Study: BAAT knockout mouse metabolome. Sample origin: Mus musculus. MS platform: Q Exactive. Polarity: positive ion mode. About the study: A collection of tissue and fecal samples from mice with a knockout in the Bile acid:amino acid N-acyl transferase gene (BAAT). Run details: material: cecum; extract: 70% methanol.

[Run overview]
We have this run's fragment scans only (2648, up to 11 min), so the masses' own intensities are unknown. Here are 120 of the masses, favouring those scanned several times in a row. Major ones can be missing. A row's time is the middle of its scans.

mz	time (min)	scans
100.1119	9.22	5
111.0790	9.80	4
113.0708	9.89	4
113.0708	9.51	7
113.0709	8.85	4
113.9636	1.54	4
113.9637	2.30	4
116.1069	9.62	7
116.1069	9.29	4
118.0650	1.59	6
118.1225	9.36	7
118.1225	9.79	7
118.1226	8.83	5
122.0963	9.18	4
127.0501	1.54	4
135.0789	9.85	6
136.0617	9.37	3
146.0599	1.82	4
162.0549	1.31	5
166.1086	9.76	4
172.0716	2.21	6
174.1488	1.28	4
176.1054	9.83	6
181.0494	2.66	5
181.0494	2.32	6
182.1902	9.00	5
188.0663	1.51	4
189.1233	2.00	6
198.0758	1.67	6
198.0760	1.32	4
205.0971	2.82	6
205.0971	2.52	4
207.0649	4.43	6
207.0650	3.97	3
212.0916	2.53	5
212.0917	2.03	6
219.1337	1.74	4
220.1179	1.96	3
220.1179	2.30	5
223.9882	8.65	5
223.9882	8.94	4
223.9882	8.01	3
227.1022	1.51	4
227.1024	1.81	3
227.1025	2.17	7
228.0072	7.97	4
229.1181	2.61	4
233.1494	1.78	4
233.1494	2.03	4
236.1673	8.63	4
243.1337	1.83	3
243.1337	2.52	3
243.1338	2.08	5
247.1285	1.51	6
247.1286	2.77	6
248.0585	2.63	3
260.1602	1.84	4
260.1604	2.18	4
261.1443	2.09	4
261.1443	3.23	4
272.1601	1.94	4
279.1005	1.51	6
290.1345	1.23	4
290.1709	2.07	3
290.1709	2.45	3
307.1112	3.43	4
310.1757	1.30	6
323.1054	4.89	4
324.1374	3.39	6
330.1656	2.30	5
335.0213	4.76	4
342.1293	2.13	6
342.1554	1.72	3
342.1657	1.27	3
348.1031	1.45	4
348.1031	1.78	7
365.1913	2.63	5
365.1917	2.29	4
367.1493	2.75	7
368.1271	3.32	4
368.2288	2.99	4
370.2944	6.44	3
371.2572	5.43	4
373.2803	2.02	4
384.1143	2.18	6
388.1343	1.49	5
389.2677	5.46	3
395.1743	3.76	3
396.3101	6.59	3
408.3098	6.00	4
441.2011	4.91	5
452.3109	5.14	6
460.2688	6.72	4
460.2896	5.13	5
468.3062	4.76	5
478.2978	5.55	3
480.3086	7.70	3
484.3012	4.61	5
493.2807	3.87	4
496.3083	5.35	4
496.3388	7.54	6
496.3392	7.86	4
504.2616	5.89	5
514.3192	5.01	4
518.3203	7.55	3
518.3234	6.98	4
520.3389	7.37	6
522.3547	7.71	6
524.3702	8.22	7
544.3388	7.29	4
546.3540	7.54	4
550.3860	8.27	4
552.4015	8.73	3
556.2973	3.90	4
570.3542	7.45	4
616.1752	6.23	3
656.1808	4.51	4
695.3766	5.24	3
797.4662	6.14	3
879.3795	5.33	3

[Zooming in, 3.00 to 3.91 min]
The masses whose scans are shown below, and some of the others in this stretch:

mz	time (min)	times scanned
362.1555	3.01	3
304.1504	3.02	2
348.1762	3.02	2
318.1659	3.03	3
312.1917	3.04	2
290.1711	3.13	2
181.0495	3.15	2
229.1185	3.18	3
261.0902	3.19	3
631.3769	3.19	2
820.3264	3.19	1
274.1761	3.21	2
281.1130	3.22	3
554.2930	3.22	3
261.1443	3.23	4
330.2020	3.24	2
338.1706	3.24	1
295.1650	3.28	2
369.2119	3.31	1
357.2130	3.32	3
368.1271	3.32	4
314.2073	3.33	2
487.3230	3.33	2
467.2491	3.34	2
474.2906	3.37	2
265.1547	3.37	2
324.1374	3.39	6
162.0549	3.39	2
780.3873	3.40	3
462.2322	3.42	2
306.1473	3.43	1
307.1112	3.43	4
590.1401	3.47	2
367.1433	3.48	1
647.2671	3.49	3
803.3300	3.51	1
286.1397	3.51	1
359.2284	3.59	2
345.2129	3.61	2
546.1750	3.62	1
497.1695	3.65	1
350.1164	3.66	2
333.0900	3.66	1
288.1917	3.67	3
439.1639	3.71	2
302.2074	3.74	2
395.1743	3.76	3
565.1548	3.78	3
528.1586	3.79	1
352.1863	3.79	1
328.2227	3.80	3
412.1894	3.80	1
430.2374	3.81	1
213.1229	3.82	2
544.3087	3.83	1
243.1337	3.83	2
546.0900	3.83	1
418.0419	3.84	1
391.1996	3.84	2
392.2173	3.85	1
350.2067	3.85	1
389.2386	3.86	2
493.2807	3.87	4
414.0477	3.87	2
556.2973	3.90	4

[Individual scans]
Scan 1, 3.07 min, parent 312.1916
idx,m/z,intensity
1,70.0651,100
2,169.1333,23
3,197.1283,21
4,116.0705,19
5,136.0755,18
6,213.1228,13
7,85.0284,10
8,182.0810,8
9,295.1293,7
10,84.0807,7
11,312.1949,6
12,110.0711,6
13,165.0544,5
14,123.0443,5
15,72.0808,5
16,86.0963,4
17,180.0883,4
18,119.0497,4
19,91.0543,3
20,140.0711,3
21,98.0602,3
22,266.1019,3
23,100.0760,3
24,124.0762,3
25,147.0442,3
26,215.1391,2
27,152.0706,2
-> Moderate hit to Val-pro-pro, CC(C)C(N)C(=O)N1CCCC1C(=O)N1CCCC1C(=O)O; C15H25N3O4 as [M+H]+. The formula is firmer than the structure.
Peak assignments: 70.0651 = C4H8N+; 72.0808 = C4H10N+; 116.0705 = C5H10NO2+ loss of C10H16N2O2; 169.1333 = C9H17N2O+ loss of C6H9NO3; 197.1283 = C10H17N2O2+ loss of C5H9NO2; 213.1228 = C10H17N2O3+ loss of C5H9NO; 312.1949 = precursor

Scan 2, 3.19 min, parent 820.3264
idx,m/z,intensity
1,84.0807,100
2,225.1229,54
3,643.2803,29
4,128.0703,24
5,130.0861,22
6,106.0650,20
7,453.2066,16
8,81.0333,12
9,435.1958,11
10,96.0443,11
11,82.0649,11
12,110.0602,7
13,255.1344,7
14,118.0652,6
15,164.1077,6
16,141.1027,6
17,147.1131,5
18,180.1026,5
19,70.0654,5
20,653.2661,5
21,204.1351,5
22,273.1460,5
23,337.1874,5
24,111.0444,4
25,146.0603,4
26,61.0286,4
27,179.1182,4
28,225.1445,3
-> Small ions: 147.1131 C6H15N2O2+, 130.0861 C6H12NO2+, 128.0703 C6H10NO2+, 118.0652 C8H8N+, 110.0602 C6H8NO+, 106.0650 C7H8N+, 96.0443 C5H6NO+, 84.0807 C5H10N+, 82.0649 C5H8N+, 81.0333 C5H5O+, 70.0654 C4H8N+.

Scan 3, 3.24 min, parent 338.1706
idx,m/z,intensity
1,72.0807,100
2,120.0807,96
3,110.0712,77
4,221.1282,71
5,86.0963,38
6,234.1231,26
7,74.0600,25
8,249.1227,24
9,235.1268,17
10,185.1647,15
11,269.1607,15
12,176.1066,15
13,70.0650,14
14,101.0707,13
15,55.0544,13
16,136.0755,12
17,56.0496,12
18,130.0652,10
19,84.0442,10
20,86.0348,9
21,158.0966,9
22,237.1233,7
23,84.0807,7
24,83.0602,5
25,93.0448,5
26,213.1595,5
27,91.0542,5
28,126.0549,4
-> Likely formula C16H23N3O5 ([M+H]+, ion C16H24N3O5+).
Peak assignments: 55.0544 = C4H7+; 56.0496 = C3H6N+; 70.0650 = C4H8N+; 72.0807 = C4H10N+; 74.0600 = C3H8NO+; 83.0602 = C4H7N2+; 84.0442 = C4H6NO+; 84.0807 = C5H10N+; 86.0963 = C5H12N+; 91.0542 = C7H7+; 93.0448 = C5H5N2+; 101.0707 = C4H9N2O+; 110.0712 = C5H8N3+; 120.0807 = C8H10N+; 126.0549 = C6H8NO2+; 130.0652 = C9H8N+; 136.0755 = C8H10NO+; 158.0966 = C11H12N+ loss of C5H12N2O5; 176.1066 = C11H14NO+ loss of C5H10N2O4; 185.1647 = C10H21N2O+ loss of C6H3NO4; 213.1595 = C11H21N2O2+ loss of C5H3NO3; 221.1282 = C12H17N2O2+ loss of C4H7NO3; 234.1231 = C12H16N3O2+ loss of C4H8O3; 237.1233 = C12H17N2O3+ loss of C4H7NO2; 249.1227 = C13H17N2O3+ loss of C3H7NO2

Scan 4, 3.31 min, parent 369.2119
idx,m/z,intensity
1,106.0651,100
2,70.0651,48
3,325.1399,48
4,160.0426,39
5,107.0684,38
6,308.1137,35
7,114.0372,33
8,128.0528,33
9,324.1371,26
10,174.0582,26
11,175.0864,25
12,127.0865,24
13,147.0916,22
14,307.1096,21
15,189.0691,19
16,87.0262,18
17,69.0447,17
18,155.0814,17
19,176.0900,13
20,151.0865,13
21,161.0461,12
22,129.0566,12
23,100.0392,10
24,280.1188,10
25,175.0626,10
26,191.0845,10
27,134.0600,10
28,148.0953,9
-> Likely formula C17H25N3O5 ([M+NH4]+, ion C17H29N4O5+). A better scan would help confirm this.
Peak assignments: 69.0447 = C3H5N2+; 70.0651 = C4H8N+; 100.0392 = C4H6NO2+; 106.0651 = C7H8N+; 127.0865 = C6H11N2O+; 134.0600 = C8H8NO+; 147.0916 = C9H11N2+; 151.0865 = C8H11N2O+; 155.0814 = C7H11N2O2+; 175.0864 = C10H11N2O+ loss of C7H18N2O4; 189.0691 = C15H9+; 191.0845 = C15H11+

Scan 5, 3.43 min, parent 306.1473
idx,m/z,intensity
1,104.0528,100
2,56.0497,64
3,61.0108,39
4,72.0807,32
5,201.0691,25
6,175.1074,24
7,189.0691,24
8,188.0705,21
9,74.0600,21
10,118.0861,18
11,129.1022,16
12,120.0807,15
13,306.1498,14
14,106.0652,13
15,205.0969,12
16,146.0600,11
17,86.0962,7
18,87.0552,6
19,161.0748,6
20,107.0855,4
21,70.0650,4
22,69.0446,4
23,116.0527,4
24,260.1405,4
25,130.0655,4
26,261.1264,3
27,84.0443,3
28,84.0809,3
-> [M+H]+ of C12H23N3O4S; probably Met-Gly-Val, CSCCC(N)C(=O)NCC(=O)NC(C(=O)O)C(C)C or a near isomer.
Peak assignments: 56.0497 = C3H6N+; 61.0108 = C2H5S+; 69.0446 = C3H5N2+; 70.0650 = C4H8N+; 72.0807 = C4H10N+; 74.0600 = C3H8NO+; 86.0962 = C5H12N+; 87.0552 = C3H7N2O+; 104.0528 = C4H10NS+; 106.0652 = C7H8N+; 107.0855 = C8H11+ loss of C4H13N3O4S; 118.0861 = C5H12NO2+ loss of C7H12N2O2S; 120.0807 = C8H10N+; 129.1022 = C6H13N2O+ loss of C6H11NO3S; 146.0600 = C9H8NO+; 161.0748 = C6H13N2OS+ loss of C6H11NO3; 175.1074 = C7H15N2O3+ loss of C5H9NOS; 189.0691 = C7H13N2O2S+ loss of C5H11NO2; 201.0691 = C8H13N2O2S+ loss of C4H11NO2; 205.0969 = C11H13N2O2+; 306.1498 = precursor

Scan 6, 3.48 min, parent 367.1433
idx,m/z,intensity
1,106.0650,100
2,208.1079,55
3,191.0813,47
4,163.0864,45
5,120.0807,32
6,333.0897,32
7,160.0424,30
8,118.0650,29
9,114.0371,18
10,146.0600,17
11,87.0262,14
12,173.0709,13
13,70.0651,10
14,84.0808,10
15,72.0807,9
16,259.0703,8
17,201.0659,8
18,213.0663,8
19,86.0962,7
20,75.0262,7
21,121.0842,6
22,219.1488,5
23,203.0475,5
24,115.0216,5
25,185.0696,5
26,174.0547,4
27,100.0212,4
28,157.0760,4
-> Likely formula C16H22N4O4S ([M+H]+, ion C16H23N4O4S+).
Possible structures (probability): Ampicillin, CC1(C)SC2C(NC(=O)C(N)c3ccccc3)C(=O)N2C1C(=O)O as [M+NH4]+, p=0.19; CC1(C)SC(C(NC(=O)C(N)c2ccccc2)C(N)=O)NC1C(=O)O as [M+H]+ (in silico), p=0.07; other, p=0.74
Peak assignments: 70.0651 = C4H8N+; 72.0807 = C4H10N+; 75.0262 = C3H7S+; 84.0808 = C5H10N+; 86.0962 = C5H12N+; 87.0262 = C4H7S+; 100.0212 = C4H6NS+; 106.0650 = C7H8N+; 114.0371 = C5H8NS+; 115.0216 = C5H7OS+; 118.0650 = C8H8N+; 120.0807 = C8H10N+; 146.0600 = C9H8NO+; 160.0424 = C6H10NO2S+; 163.0864 = C9H11N2O+; 173.0709 = C10H9N2O+ loss of C6H14N2O3S; 174.0547 = C10H8NO2+ loss of C6H15N3O2S; 191.0813 = C10H11N2O2+ loss of C6H12N2O2S; 208.1079 = C10H14N3O2+ loss of C6H9NO2S; 213.0663 = C12H9N2O2+; 219.1488 = C13H19N2O+ loss of C3H4N2O3S; 259.0703 = C13H11N2O4+

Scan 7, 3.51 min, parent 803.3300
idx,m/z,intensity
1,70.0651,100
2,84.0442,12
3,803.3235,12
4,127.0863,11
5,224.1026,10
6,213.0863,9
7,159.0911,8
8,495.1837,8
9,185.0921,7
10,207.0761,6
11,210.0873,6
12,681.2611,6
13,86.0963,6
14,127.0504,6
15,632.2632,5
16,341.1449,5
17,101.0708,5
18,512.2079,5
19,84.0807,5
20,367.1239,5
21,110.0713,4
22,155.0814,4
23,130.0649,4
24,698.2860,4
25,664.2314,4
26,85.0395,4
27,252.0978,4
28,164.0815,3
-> Small ions: 159.0911 C10H11N2+, 127.0863 C6H11N2O+, 127.0504 C5H7N2O2+, 101.0708 C4H9N2O+, 86.0963 C5H12N+, 84.0442 C4H6NO+, 70.0651 C4H8N+.

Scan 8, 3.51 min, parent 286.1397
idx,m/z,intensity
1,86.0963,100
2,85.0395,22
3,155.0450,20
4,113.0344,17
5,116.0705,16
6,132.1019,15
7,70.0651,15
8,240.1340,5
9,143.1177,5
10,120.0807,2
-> Best ion formula, uncertain: C12H20N3O5+. The call may need more than this one scan.
Peak assignments: 70.0651 = C4H8N+; 85.0395 = C3H5N2O+; 86.0963 = C5H12N+; 113.0344 = C4H5N2O2+ loss of C8H15NO3; 116.0705 = C5H10NO2+ loss of C7H10N2O3; 132.1019 = C6H14NO2+ loss of C6H6N2O3; 143.1177 = C7H15N2O+ loss of C5H5NO4; 155.0450 = C6H7N2O3+ loss of C6H13NO2; 240.1340 = C11H18N3O3+ loss of CH2O2

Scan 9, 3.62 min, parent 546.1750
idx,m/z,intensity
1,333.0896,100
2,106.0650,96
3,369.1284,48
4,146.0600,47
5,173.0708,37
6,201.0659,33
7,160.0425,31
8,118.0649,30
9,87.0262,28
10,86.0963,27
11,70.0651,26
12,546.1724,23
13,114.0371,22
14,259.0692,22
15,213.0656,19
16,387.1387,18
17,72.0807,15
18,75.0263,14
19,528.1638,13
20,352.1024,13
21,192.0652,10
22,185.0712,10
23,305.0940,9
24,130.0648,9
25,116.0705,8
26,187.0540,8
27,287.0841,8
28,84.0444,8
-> Precursor loses H2O to 528.1638. Small ions: 130.0648 C9H8N+, 118.0649 C8H8N+, 116.0705 C5H10NO2+, 106.0650 C7H8N+, 86.0963 C5H12N+, 84.0444 C4H6NO+, 72.0807 C4H10N+, 70.0651 C4H8N+.

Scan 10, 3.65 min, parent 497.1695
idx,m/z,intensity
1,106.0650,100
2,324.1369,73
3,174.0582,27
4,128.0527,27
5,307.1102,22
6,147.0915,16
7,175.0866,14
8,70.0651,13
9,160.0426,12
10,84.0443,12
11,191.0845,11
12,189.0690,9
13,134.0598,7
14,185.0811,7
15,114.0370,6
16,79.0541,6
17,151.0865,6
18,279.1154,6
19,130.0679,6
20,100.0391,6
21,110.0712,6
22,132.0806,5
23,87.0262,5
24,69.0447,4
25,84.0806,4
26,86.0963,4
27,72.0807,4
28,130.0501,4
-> Likely formula C21H28N4O8S ([M+H]+, ion C21H29N4O8S+).
Possible structures for C21H28N4O8S [M+H]+ (probability): CC1(C)SC(CNC(=O)C(NC(=O)NC(CCC(=O)O)C(=O)O)c2ccccc2)NC1C(=O)O (in silico), p=0.11; CC1(C)SC(C(NC(=O)C(N)c2ccccc2)C(=O)NC(CCC(=O)O)C(=O)O)NC1C(=O)O (in silico), p=0.03; CC1(C)SC(C(NC(=O)C(NC(=O)CCC(N)C(=O)O)c2ccccc2)C(=O)O)NC1C(=O)O (in silico), p=0.03; other, p=0.83
Peak assignments: 69.0447 = C3H5N2+; 70.0651 = C4H8N+; 72.0807 = C4H10N+; 79.0541 = C6H7+; 84.0443 = C4H6NO+; 84.0806 = C5H10N+; 86.0963 = C5H12N+; 87.0262 = C4H7S+; 100.0391 = C4H6NO2+; 106.0650 = C7H8N+; 110.0712 = C5H8N3+; 114.0370 = C5H8NS+; 128.0527 = C6H10NS+; 130.0679 = C6H12NS+; 132.0806 = C9H10N+; 134.0598 = C8H8NO+; 147.0915 = C9H11N2+; 151.0865 = C8H11N2O+; 160.0426 = C6H10NO2S+; 174.0582 = C7H12NO2S+; 175.0866 = C10H11N2O+; 279.1154 = C14H19N2O2S+; 307.1102 = C15H19N2O3S+ loss of C6H10N2O5; 324.1369 = C15H22N3O3S+ loss of C6H7NO5

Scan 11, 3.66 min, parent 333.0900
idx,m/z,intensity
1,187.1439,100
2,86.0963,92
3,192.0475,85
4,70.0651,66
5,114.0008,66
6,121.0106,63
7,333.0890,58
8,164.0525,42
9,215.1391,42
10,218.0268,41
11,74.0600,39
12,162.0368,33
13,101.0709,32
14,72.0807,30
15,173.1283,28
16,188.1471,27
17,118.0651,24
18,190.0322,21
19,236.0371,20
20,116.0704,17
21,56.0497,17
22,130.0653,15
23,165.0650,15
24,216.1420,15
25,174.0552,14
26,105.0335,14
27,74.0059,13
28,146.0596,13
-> Likely formula C16H16N2O4S ([M+H]+, ion C16H17N2O4S+).
Possible structures for C16H18N2O5S [M+H-H2O]+ (probability): CC1(C)SC2C(NC(=O)C(O)c3ccccc3)C(=O)N2C1C(=O)O, p=0.11; other, p=0.89
Peak assignments: 56.0497 = C3H6N+; 70.0651 = C4H8N+; 72.0807 = C4H10N+; 74.0059 = C2H4NS+; 74.0600 = C3H8NO+; 101.0709 = C4H9N2O+; 105.0335 = C7H5O+; 114.0008 = C4H4NOS+; 116.0704 = C5H10NO2+; 118.0651 = C8H8N+; 121.0106 = C7H5S+; 130.0653 = C9H8N+; 146.0596 = C9H8NO+ loss of C7H9NO3S; 162.0368 = C9H8NS+ loss of C7H9NO4; 164.0525 = C9H10NS+ loss of C7H7NO4; 165.0650 = C8H9N2O2+ loss of C8H8O2S; 174.0552 = C10H8NO2+ loss of C6H9NO2S; 190.0322 = C10H8NOS+ loss of C6H9NO3; 192.0475 = C10H10NOS+ loss of C6H7NO3; 218.0268 = C11H8NO2S+ loss of C5H9NO2; 236.0371 = C11H10NO3S+ loss of C5H7NO; 333.0890 = precursor

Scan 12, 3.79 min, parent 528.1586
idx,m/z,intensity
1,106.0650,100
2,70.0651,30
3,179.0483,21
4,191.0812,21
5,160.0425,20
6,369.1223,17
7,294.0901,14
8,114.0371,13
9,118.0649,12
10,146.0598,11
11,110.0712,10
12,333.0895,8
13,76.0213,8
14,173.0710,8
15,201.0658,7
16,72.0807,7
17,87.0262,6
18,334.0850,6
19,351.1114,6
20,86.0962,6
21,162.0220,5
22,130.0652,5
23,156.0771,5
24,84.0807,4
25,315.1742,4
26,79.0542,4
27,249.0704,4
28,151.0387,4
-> Small ions: 118.0649 C8H8N+, 110.0712 C5H8N3+, 106.0650 C7H8N+, 86.0962 C5H12N+, 72.0807 C4H10N+, 70.0651 C4H8N+.

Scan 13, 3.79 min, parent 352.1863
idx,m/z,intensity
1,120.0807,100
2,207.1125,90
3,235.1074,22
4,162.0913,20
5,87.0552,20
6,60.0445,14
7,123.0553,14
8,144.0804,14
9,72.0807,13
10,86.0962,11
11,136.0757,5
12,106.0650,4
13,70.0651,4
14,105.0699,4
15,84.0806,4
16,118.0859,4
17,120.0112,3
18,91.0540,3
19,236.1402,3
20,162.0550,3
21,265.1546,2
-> [M+H]+ of C17H25N3O5; probably Ser-Phe-Val, CC(C)C(NC(=O)C(Cc1ccccc1)NC(=O)C(N)CO)C(=O)O or a near isomer.
Peak assignments: 60.0445 = C2H6NO+; 70.0651 = C4H8N+; 72.0807 = C4H10N+; 86.0962 = C5H12N+; 87.0552 = C3H7N2O+; 106.0650 = C7H8N+; 120.0807 = C8H10N+; 123.0553 = C6H7N2O+; 136.0757 = C8H10NO+; 144.0804 = C10H10N+; 162.0913 = C10H12NO+ loss of C7H14N2O4; 207.1125 = C11H15N2O2+ loss of C6H11NO3; 235.1074 = C12H15N2O3+ loss of C5H11NO2

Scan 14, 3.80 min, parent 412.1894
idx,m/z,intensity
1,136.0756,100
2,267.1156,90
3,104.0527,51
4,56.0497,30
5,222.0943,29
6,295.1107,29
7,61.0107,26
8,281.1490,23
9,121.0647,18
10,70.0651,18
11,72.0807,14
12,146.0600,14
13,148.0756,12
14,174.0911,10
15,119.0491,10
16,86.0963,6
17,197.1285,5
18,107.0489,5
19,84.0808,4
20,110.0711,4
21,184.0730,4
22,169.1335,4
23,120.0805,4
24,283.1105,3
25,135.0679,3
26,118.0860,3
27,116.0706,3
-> [M+H]+ of C19H29N3O5S; probably Met-Tyr-Val, CSCCC(N)C(=O)NC(Cc1ccc(O)cc1)C(=O)NC(C(=O)O)C(C)C or a near isomer.
Peak assignments: 56.0497 = C3H6N+; 61.0107 = C2H5S+; 70.0651 = C4H8N+; 72.0807 = C4H10N+; 84.0808 = C5H10N+; 86.0963 = C5H12N+; 104.0527 = C4H10NS+; 107.0489 = C7H7O+; 119.0491 = C8H7O+; 121.0647 = C8H9O+; 136.0756 = C8H10NO+; 146.0600 = C9H8NO+; 148.0756 = C9H10NO+; 174.0911 = C11H12NO+; 197.1285 = C10H17N2O2+; 222.0943 = C12H16NOS+ loss of C7H14N2O4; 267.1156 = C13H19N2O2S+ loss of C6H11NO3; 281.1490 = C14H21N2O4+ loss of C5H9NOS; 295.1107 = C14H19N2O3S+ loss of C5H11NO2

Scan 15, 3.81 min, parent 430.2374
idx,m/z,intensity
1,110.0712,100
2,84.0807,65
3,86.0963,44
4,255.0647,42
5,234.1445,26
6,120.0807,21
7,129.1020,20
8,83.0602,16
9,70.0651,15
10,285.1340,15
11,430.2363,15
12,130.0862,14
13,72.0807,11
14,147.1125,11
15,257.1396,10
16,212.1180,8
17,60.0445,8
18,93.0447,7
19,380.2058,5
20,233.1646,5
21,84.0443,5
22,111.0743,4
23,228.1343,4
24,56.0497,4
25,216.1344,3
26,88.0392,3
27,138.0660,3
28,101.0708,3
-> Small ions: 147.1125 C6H15N2O2+, 130.0862 C6H12NO2+, 129.1020 C6H13N2O+, 120.0807 C8H10N+, 110.0712 C5H8N3+, 93.0447 C5H5N2+, 86.0963 C5H12N+, 84.0807 C5H10N+, 83.0602 C4H7N2+, 72.0807 C4H10N+, 70.0651 C4H8N+, 60.0445 C2H6NO+.

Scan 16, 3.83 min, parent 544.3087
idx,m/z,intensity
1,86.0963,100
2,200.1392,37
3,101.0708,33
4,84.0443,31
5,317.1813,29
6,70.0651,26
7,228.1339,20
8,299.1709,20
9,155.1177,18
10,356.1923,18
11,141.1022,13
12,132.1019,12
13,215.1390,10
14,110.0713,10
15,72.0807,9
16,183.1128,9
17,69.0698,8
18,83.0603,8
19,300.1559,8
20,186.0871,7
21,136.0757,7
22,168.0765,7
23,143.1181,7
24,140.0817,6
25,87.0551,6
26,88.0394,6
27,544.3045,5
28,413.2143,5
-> Small ions: 168.0765 C7H10N3O2+, 155.1177 C8H15N2O+, 143.1181 C7H15N2O+, 141.1022 C7H13N2O+, 140.0817 C6H10N3O+, 136.0757 C8H10NO+, 132.1019 C6H14NO2+, 110.0713 C5H8N3+, 101.0708 C4H9N2O+, 88.0394 C3H6NO2+, 87.0551 C3H7N2O+, 86.0963 C5H12N+, 84.0443 C4H6NO+, 83.0603 C4H7N2+, 72.0807 C4H10N+, 70.0651 C4H8N+, 69.0698 C5H9+.

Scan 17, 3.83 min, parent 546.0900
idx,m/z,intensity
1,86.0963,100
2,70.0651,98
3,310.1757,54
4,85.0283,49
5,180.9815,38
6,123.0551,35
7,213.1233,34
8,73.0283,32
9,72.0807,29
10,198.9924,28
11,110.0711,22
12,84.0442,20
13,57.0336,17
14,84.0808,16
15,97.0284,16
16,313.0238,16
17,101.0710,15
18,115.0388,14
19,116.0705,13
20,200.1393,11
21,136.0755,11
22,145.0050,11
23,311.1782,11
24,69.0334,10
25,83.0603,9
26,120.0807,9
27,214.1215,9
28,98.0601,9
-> Best ion formula, uncertain: C17H31Cl3NO12+.
Peak assignments: 57.0336 = C3H5O+; 69.0334 = C4H5O+; 73.0283 = C3H5O2+; 85.0283 = C4H5O2+; 97.0284 = C5H5O2+; 115.0388 = C5H7O3+; 145.0050 = C6H6ClO2+; 180.9815 = C6H7Cl2O2+; 198.9924 = C6H9Cl2O3+; 214.1215 = C14H16NO+

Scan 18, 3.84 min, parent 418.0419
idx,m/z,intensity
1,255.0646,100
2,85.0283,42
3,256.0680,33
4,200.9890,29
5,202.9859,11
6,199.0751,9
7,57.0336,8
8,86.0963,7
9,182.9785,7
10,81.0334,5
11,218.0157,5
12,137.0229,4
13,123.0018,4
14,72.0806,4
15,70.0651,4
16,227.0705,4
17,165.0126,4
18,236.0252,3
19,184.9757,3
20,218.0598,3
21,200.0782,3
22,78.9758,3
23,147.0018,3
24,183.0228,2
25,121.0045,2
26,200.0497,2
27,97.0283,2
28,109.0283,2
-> Small ions: 86.0963 C5H12N+, 85.0283 C4H5O2+, 81.0334 C5H5O+, 57.0336 C3H5O+.

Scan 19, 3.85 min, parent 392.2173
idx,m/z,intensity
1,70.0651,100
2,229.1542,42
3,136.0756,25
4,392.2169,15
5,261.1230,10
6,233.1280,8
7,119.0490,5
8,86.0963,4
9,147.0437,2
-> [M+H]+ of C20H29N3O5; a weak lead is Tyr-Pro-Ile, CCC(C)C(NC(=O)C1CCCN1C(=O)C(N)Cc1ccc(O)cc1)C(=O)O or something close to it.
Possible structures for C20H29N3O5 [M+H]+ (probability): Tyr-Pro-Ile, CCC(C)C(NC(=O)C1CCCN1C(=O)C(N)Cc1ccc(O)cc1)C(=O)O, p=0.19; Tyr-Pro-Leu, CC(C)CC(NC(=O)C1CCCN1C(=O)C(N)Cc1ccc(O)cc1)C(=O)O, p=0.18; other, p=0.63
Peak assignments: 70.0651 = C4H8N+; 86.0963 = C5H12N+; 119.0490 = C8H7O+; 136.0756 = C8H10NO+; 229.1542 = C11H21N2O3+ loss of C9H9NO2; 233.1280 = C13H17N2O2+ loss of C7H13NO3; 261.1230 = C14H17N2O3+ loss of C6H13NO2; 392.2169 = precursor

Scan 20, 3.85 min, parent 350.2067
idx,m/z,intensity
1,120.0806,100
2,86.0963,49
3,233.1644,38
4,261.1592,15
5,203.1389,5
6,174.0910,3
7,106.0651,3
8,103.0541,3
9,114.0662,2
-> [M+H]+ of C18H27N3O4; a weak lead is Phe-Ile-Ala, CCC(C)C(NC(=O)C(N)Cc1ccccc1)C(=O)NC(C)C(=O)O or something close to it.
Possible structures for C18H27N3O4 [M+H]+ (probability): Phe-Ile-Ala, CCC(C)C(NC(=O)C(N)Cc1ccccc1)C(=O)NC(C)C(=O)O, p=0.06; Leu-Phe-Ala, CC(C)CC(N)C(=O)NC(Cc1ccccc1)C(=O)NC(C)C(=O)O, p=0.06; Ile-Phe-Ala, CCC(C)C(N)C(=O)NC(Cc1ccccc1)C(=O)NC(C)C(=O)O, p=0.04; Phe-Ala-Ile, CCC(C)C(NC(=O)C(C)NC(=O)C(N)Cc1ccccc1)C(=O)O, p=0.03; other, p=0.81
Peak assignments: 86.0963 = C5H12N+; 120.0806 = C8H10N+; 203.1389 = C9H19N2O3+ loss of C9H9NO; 233.1644 = C14H21N2O+ loss of C4H7NO3; 261.1592 = C15H21N2O2+ loss of C3H7NO2

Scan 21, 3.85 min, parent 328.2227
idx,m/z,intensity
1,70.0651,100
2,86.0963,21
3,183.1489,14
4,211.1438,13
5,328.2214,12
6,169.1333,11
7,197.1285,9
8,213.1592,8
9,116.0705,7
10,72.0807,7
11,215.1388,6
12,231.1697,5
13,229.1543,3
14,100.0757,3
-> Likely formula C16H29N3O4 ([M+H]+, ion C16H30N3O4+).
Possible structures for C16H29N3O4 [M+H]+ (probability): Ile-Pro-Val, CCC(C)C(N)C(=O)N1CCCC1C(=O)NC(C(=O)O)C(C)C, p=0.28; Leu-Pro-Val, CC(C)CC(N)C(=O)N1CCCC1C(=O)NC(C(=O)O)C(C)C, p=0.10; CCC(C)C(NC(=O)C1CCCN1C(=O)C(N)C(C)C)C(=O)O, p=0.03; other, p=0.59
Peak assignments: 70.0651 = C4H8N+; 72.0807 = C4H10N+; 86.0963 = C5H12N+; 116.0705 = C5H10NO2+; 169.1333 = C9H17N2O+ loss of C7H13NO3; 183.1489 = C10H19N2O+ loss of C6H11NO3; 197.1285 = C10H17N2O2+ loss of C6H13NO2; 211.1438 = C11H19N2O2+ loss of C5H11NO2; 213.1592 = C11H21N2O2+ loss of C5H9NO2; 215.1388 = C10H19N2O3+ loss of C6H11NO; 231.1697 = C11H23N2O3+ loss of C5H7NO; 328.2214 = precursor

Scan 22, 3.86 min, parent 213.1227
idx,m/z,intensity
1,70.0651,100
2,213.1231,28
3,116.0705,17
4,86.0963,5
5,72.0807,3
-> [M+H]+ of C10H16N2O3; a weak lead is Pro-Pro, O=C(O)C1CCCN1C(=O)C1CCCN1 or something close to it.
Peak assignments: 70.0651 = C4H8N+ loss of C6H9NO3; 86.0963 = C5H12N+ loss of C5H5NO3; 116.0705 = C5H10NO2+ loss of C5H7NO; 213.1231 = precursor

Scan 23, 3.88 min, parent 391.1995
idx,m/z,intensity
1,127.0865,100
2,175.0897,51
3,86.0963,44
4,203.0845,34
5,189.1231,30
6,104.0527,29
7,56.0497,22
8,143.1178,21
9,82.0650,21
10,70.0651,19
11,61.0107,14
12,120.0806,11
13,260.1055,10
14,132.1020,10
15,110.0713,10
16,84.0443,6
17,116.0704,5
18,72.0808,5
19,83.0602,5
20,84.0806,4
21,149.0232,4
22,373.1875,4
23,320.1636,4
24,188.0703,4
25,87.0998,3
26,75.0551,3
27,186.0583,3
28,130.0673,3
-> Likely formula C16H30N4O5S ([M+H]+, ion C16H31N4O5S+). Class: Polypeptides.
Peak assignments: 56.0497 = C3H6N+; 61.0107 = C2H5S+; 70.0651 = C4H8N+; 72.0808 = C4H10N+; 82.0650 = C5H8N+; 83.0602 = C4H7N2+; 84.0443 = C4H6NO+; 84.0806 = C5H10N+; 86.0963 = C5H12N+; 104.0527 = C4H10NS+; 110.0713 = C5H8N3+; 116.0704 = C5H10NO2+; 120.0806 = C8H10N+; 127.0865 = C6H11N2O+; 132.1020 = C6H14NO2+; 143.1178 = C7H15N2O+; 149.0232 = C8H5O3+; 175.0897 = C7H15N2OS+; 189.1231 = C8H17N2O3+; 260.1055 = C10H18N3O3S+ loss of C6H13NO2

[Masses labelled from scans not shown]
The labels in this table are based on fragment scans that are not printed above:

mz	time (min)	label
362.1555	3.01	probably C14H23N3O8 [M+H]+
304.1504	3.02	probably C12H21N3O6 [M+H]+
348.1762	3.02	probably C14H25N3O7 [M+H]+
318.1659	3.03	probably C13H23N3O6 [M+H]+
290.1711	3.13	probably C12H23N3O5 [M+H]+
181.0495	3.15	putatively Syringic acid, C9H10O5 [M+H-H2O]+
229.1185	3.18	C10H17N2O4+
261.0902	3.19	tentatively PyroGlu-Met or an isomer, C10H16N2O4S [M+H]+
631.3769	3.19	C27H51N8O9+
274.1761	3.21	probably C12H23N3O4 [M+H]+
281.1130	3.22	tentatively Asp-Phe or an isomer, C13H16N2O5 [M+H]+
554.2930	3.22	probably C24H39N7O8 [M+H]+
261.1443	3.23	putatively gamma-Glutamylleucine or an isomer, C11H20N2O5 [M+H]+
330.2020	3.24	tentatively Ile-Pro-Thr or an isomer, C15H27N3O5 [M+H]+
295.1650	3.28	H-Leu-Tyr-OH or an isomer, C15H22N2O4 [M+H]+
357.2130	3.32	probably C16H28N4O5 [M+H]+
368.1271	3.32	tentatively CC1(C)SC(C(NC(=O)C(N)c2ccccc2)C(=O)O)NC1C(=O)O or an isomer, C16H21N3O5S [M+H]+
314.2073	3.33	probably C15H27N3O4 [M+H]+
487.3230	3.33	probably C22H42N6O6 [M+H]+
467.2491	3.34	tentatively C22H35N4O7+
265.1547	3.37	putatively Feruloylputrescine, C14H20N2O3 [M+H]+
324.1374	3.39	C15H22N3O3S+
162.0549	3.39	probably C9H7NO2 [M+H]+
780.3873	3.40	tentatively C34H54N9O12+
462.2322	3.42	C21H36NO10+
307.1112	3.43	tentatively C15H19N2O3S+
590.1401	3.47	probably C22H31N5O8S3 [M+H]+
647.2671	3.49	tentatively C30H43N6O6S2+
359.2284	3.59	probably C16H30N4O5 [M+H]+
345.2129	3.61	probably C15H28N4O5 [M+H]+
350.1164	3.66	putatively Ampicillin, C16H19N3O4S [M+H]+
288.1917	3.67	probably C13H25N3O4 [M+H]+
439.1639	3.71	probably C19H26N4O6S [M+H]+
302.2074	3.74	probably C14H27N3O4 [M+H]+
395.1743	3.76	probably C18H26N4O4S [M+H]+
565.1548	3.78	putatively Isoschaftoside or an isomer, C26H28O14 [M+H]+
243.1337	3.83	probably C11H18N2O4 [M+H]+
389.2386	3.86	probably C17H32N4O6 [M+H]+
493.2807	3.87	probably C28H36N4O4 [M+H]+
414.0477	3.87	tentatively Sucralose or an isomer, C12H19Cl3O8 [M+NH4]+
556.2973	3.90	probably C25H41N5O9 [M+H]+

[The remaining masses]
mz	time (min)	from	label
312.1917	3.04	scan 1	tentatively Val-pro-pro or an isomer, C15H25N3O4 [M+H]+
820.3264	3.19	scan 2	unknown
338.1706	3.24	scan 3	probably C16H23N3O5 [M+H]+
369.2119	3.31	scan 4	probably C17H25N3O5 [M+NH4]+
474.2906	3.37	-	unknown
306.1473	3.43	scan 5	likely Met-Gly-Val or an isomer, C12H23N3O4S [M+H]+
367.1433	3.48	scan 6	probably C16H22N4O4S [M+H]+
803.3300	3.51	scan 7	unknown
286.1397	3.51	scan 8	tentatively C12H20N3O5+
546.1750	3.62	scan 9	unknown
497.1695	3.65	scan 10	probably C21H28N4O8S [M+H]+
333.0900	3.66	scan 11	probably C16H16N2O4S [M+H]+
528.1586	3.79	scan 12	unknown
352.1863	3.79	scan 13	likely Ser-Phe-Val or an isomer, C17H25N3O5 [M+H]+
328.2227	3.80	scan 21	probably C16H29N3O4 [M+H]+
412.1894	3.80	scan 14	likely Met-Tyr-Val or an isomer, C19H29N3O5S [M+H]+
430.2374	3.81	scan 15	unknown
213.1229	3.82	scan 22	tentatively Pro-Pro or an isomer, C10H16N2O3 [M+H]+
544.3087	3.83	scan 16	unknown
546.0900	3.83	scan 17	tentatively C17H31Cl3NO12+
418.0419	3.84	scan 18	unknown
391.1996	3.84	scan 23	probably C16H30N4O5S [M+H]+
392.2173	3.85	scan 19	tentatively Tyr-Pro-Ile or an isomer, C20H29N3O5 [M+H]+
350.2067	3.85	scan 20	tentatively Phe-Ile-Ala or an isomer, C18H27N3O4 [M+H]+